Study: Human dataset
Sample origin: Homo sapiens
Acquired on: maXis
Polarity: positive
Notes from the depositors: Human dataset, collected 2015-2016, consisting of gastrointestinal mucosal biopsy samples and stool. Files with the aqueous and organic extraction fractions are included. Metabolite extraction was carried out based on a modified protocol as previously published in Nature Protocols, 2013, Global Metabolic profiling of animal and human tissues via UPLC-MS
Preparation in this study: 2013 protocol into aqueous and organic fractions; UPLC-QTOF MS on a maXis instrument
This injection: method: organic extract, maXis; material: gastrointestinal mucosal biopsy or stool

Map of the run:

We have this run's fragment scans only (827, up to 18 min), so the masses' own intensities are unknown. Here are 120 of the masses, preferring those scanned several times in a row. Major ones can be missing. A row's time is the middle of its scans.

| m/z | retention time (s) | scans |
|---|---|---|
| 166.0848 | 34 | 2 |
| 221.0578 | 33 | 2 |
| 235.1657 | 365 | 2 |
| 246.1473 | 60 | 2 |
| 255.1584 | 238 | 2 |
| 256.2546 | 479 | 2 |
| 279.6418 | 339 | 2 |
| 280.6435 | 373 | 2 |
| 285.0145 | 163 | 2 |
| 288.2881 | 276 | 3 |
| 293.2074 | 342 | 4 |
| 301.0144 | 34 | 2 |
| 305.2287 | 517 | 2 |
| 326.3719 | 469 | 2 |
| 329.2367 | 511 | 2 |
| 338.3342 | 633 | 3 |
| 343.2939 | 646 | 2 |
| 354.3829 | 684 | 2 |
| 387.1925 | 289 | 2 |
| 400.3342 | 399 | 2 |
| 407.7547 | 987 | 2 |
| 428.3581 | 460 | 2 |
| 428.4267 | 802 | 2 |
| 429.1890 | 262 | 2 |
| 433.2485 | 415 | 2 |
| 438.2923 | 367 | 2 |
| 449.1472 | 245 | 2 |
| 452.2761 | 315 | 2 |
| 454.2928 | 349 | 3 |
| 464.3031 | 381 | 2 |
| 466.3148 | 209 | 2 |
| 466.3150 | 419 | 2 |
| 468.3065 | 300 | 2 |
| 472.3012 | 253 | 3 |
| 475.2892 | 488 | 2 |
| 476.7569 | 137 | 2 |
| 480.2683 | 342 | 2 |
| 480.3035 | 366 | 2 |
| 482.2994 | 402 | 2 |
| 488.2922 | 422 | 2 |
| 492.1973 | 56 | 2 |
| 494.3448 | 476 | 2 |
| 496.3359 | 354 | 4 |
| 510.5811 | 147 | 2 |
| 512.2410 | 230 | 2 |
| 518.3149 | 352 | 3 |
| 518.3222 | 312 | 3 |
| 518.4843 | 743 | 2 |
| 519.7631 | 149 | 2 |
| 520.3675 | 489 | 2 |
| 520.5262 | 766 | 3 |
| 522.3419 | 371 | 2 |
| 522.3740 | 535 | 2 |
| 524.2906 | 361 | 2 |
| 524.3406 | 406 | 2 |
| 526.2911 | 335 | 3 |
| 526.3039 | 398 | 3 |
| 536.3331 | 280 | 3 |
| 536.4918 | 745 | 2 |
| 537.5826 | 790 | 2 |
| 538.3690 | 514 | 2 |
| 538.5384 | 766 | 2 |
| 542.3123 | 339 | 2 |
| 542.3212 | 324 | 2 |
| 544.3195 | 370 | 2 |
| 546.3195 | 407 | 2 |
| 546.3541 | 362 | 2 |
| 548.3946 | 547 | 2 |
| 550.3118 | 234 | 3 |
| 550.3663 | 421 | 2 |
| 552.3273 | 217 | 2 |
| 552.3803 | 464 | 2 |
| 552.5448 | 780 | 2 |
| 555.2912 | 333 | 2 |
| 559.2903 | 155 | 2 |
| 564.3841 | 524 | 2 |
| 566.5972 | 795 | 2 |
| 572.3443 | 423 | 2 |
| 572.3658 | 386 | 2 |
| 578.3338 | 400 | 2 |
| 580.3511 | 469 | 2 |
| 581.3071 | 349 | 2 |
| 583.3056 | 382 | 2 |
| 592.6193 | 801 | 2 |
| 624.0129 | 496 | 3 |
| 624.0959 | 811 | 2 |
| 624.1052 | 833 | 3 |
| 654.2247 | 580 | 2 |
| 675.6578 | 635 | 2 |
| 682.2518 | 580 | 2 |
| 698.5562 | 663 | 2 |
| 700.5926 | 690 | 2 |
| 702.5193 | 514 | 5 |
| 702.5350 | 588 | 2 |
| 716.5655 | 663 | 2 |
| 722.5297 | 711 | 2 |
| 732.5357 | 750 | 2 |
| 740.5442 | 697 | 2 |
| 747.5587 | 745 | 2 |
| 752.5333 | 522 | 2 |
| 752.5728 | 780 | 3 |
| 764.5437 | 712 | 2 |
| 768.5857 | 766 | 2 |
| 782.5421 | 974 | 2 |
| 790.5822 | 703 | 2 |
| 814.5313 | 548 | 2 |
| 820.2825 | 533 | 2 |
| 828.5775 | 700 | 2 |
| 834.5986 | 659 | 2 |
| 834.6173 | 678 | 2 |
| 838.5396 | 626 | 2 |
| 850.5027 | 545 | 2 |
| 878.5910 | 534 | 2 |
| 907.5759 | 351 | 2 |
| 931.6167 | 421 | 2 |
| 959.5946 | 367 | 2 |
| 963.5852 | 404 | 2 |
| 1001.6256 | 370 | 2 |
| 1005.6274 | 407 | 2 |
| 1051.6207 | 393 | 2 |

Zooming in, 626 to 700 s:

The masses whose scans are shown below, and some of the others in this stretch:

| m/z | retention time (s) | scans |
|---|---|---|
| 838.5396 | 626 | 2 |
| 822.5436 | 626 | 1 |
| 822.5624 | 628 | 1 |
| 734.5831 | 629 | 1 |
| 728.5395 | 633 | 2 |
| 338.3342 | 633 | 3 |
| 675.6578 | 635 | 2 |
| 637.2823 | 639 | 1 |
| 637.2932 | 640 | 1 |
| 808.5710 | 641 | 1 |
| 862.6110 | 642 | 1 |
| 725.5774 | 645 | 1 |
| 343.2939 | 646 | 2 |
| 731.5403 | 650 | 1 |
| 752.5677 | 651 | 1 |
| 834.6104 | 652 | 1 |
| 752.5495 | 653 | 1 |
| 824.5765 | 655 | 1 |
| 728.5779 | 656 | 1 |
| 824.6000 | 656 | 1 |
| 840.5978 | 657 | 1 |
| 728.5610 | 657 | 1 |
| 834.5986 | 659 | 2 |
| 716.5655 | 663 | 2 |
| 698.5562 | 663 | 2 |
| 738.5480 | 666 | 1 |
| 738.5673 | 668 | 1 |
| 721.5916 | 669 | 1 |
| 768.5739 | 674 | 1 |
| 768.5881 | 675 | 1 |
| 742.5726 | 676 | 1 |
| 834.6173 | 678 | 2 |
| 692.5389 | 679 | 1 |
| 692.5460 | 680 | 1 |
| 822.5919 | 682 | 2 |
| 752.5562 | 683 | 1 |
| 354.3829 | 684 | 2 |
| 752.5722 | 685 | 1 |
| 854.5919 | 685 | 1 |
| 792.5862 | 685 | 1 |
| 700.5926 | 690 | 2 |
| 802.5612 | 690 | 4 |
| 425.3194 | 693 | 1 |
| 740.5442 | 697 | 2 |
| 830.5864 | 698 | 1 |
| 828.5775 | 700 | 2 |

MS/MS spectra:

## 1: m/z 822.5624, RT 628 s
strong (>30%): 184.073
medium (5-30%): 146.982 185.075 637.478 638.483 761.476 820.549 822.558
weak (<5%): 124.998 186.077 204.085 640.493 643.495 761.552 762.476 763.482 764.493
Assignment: A weak lead: PC 38:6;O, C46H80NO9P, [M+H]+. (p = 0.53).
Peak assignments: 146.982 C4H4O4P+; 638.483 C37H69NO5P+; 822.558 C46H81NO9P+ precursor

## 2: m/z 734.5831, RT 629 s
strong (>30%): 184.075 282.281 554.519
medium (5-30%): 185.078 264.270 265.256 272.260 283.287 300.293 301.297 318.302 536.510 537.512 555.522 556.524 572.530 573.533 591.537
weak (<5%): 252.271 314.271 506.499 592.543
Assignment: Mass differences fit C6H10O5 to 572.530, C6H12O6 to 554.519.

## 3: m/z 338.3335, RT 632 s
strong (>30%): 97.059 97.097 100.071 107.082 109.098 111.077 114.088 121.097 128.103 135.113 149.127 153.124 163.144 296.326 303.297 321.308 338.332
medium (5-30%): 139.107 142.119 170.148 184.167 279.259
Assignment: Mass differences fit H2O + NH3 to 303.297, C3H9N to 279.259.

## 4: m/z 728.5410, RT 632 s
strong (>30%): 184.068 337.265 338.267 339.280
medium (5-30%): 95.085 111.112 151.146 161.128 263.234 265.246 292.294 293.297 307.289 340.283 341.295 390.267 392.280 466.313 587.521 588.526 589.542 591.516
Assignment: Mass differences fit C2H8NO4P to 587.521. By mass alone: 95.085 C7H11+.

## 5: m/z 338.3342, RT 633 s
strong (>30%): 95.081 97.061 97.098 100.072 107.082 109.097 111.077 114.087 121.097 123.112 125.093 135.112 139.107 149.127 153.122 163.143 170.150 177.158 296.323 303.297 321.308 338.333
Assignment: Mass differences fit NH3 to 321.308, H2O + NH3 to 303.297, C2H2O to 296.323.

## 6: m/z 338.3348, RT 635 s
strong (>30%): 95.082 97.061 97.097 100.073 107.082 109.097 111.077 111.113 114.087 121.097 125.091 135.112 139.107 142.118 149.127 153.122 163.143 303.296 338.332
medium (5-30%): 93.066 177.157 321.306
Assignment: Mass differences fit NH3 to 321.306, H2O + NH3 to 303.296.

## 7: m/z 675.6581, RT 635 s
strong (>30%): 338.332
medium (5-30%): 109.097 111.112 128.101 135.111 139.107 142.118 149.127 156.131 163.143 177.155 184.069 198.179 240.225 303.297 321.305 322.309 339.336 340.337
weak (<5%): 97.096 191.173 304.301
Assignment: Possibly a dimer of the ion at 338.332. By mass alone: 163.143 C7H19N2O2+, 135.111 C5H15N2O2+.

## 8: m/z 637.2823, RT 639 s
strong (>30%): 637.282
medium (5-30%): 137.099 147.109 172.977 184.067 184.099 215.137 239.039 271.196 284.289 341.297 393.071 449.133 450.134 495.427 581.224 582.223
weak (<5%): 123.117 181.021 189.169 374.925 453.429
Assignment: By mass alone: 123.117 C9H15+.

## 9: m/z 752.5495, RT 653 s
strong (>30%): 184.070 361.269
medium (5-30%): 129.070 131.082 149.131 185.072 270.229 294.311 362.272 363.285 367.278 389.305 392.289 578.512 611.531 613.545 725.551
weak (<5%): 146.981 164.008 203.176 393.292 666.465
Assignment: Ion formula probably C41H80NNaO7P+. Another ion of the same compound would help confirm this. (p = 0.52).
Peak assignments: 129.070 C10H9+; 146.981 C2H5NaO4P+; 149.131 C11H17+; 164.008 C2H8NNaO4P+; 367.278 C20H40NaO4+; 611.531 C39H72NaO3+

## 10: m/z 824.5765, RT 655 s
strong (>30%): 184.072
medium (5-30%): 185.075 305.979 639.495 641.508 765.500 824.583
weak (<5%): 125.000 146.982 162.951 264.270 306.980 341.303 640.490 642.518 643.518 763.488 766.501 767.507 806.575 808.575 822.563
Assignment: Probably PC 38:5;O, C46H82NO9P, as [M+H]+. (p = 0.72).
Peak assignments: 146.982 C4H4O4P+; 765.500 C43H74O9P+ (C3H9N lost); 824.583 C46H83NO9P+ precursor

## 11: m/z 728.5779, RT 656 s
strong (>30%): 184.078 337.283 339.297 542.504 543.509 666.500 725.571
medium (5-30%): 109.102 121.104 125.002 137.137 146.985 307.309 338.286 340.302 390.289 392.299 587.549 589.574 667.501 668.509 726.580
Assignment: By mass alone: 109.102 C8H13+.

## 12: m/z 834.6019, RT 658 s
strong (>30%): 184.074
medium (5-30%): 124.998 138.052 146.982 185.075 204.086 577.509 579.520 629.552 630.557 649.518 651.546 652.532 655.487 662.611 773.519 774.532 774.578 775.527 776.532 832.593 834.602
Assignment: Probably PC 40:6, C48H84NO8P, as [M+H]+. (p = 0.81).
Peak assignments: 204.086 C8H14NO5+; 629.552 C41H73O4+; 774.578 C46H81NO6P+ (C2H4O2 lost); 775.527 C45H76O8P+ (C3H9N lost); 834.602 C48H85NO8P+ precursor

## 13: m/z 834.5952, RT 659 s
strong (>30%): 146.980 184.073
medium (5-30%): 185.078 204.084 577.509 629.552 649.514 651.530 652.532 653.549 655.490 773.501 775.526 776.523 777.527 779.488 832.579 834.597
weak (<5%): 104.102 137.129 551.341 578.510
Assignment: Ion C48H85NO8P+, likely [M+H]+ of C48H84NO8P; structure open. (p = 0.80). Likely class: Glycerophospholipids.
Peak assignments: 204.084 C8H14NO5+; 578.510 C36H68NO4+; 629.552 C41H73O4+; 775.526 C45H76O8P+ (C3H9N lost); 776.523 C44H75NO8P+ (C4H10 lost); 834.597 C48H85NO8P+ precursor

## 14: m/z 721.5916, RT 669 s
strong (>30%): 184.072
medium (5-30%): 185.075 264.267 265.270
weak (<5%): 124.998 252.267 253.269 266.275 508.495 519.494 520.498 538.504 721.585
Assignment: Probably PC O-32:0, C40H82NO7P, as [M+H]+. What was isolated is the M+1 isotope of that ion. (p = 0.78)

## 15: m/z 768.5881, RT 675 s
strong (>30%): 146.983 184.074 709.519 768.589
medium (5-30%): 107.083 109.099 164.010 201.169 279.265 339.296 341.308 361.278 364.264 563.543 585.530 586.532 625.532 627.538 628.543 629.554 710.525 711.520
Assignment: A weak lead: PC O-36:4, C44H82NO7P, [M+H]+. (p = 0.66).
Peak assignments: 109.099 C8H13+; 146.983 C4H4O4P+; 164.010 C4H7NO4P+; 279.265 C19H35O+; 709.519 C41H74O7P+ (C3H9N lost)

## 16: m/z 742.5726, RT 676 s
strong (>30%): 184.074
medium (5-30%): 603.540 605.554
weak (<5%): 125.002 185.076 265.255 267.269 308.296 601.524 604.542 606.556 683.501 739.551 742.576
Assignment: Probably PC O-34:3, C42H80NO7P, as [M+H]+. (p = 0.80)

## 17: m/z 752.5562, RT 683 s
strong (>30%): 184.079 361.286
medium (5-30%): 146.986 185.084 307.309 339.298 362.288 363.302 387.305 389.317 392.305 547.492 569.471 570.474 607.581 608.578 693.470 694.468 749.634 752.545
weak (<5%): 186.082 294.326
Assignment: The ion is C43H79NO7P+. This scan alone may not settle the call.

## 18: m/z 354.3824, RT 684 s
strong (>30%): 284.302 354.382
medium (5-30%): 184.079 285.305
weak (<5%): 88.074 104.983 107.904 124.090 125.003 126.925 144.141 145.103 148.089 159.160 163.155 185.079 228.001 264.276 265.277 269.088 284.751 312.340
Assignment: By mass alone: 88.074 C4H10NO+.

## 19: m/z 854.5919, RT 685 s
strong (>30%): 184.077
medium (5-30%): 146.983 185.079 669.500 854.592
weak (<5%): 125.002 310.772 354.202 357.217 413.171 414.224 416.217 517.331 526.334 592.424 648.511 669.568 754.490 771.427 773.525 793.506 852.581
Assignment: Ion formula probably C45H86NNaO10P+. Another ion of the same compound would help confirm this.

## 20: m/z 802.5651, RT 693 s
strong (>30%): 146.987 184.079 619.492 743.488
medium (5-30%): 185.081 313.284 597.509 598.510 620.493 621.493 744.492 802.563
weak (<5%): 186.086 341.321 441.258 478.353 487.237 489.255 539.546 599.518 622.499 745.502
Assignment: Ion formula probably C45H82NNaO7P+. Another ion of the same compound would help confirm this. (p = 0.54).
Peak assignments: 744.492 C41H72NNaO7P+ (C4H10 lost); 802.563 C45H82NNaO7P+ precursor

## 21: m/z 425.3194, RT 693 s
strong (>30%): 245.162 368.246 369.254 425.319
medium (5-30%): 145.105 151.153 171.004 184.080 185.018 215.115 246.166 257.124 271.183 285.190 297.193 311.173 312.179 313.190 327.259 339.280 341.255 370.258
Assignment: Mass differences fit C4H8 to 369.254.

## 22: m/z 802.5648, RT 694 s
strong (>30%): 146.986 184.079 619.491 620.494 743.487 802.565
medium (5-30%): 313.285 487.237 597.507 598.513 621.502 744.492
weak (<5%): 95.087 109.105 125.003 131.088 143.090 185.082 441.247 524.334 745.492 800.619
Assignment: Ion formula probably C45H82NNaO7P+. Another ion of the same compound would help confirm this.

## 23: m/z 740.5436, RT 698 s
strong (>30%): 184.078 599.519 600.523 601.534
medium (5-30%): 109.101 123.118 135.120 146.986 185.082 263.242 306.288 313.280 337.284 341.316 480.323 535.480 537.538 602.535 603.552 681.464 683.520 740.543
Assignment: Mass differences fit C2H8NO4P to 599.519. By mass alone: 109.101 C8H13+.

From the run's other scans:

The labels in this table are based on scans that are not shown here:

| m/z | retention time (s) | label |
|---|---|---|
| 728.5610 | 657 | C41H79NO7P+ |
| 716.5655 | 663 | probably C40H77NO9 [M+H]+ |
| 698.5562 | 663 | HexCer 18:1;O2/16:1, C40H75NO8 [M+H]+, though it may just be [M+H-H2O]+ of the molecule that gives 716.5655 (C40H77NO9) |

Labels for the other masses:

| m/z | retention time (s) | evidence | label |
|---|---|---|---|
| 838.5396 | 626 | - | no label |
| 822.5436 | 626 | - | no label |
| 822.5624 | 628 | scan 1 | tentatively PC 38:6;O, C46H80NO9P [M+H]+ |
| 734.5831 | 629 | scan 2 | no label |
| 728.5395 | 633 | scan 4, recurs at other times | no label (perhaps background, or a peak's tail) |
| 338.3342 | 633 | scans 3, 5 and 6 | no label |
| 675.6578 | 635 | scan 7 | no label |
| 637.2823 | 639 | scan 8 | no label |
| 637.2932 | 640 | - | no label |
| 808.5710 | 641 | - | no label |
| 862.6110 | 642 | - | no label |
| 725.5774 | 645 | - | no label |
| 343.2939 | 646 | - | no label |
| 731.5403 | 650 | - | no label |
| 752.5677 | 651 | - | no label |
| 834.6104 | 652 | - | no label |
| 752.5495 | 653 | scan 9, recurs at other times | tentatively C41H80NNaO7P+ (perhaps background, or a peak's tail) |
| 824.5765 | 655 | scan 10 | likely PC 38:5;O, C46H82NO9P [M+H]+ |
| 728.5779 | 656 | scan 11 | no label |
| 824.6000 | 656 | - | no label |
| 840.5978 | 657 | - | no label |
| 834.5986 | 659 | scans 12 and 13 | likely PC 40:6, C48H84NO8P [M+H]+ |
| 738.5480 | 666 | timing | probably [M+Na]+ of the molecule that gives 716.5655 (C40H77NO9) |
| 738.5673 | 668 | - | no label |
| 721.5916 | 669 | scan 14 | perhaps an isotope peak of C40H83NO7P+ |
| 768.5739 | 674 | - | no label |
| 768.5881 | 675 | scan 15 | tentatively PC O-36:4, C44H82NO7P [M+H]+ |
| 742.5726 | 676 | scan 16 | likely PC O-34:3, C42H80NO7P [M+H]+ |
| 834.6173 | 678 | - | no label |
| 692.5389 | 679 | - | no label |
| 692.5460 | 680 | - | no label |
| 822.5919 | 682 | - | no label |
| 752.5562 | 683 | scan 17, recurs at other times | probably C43H79NO7P+ (perhaps background, or a peak's tail) |
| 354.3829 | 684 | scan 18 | no label |
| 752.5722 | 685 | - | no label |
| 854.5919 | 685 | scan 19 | tentatively C45H86NNaO10P+ |
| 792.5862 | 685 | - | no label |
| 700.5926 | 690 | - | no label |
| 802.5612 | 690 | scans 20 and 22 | tentatively C45H82NNaO7P+ |
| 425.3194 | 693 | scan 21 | no label |
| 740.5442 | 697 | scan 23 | no label |
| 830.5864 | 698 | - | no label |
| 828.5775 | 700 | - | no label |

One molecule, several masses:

- At 663 s, 2 masses probably come from one molecule, C40H77NO9: 716.5655 [M+H]+ and 738.5480 [M+Na]+.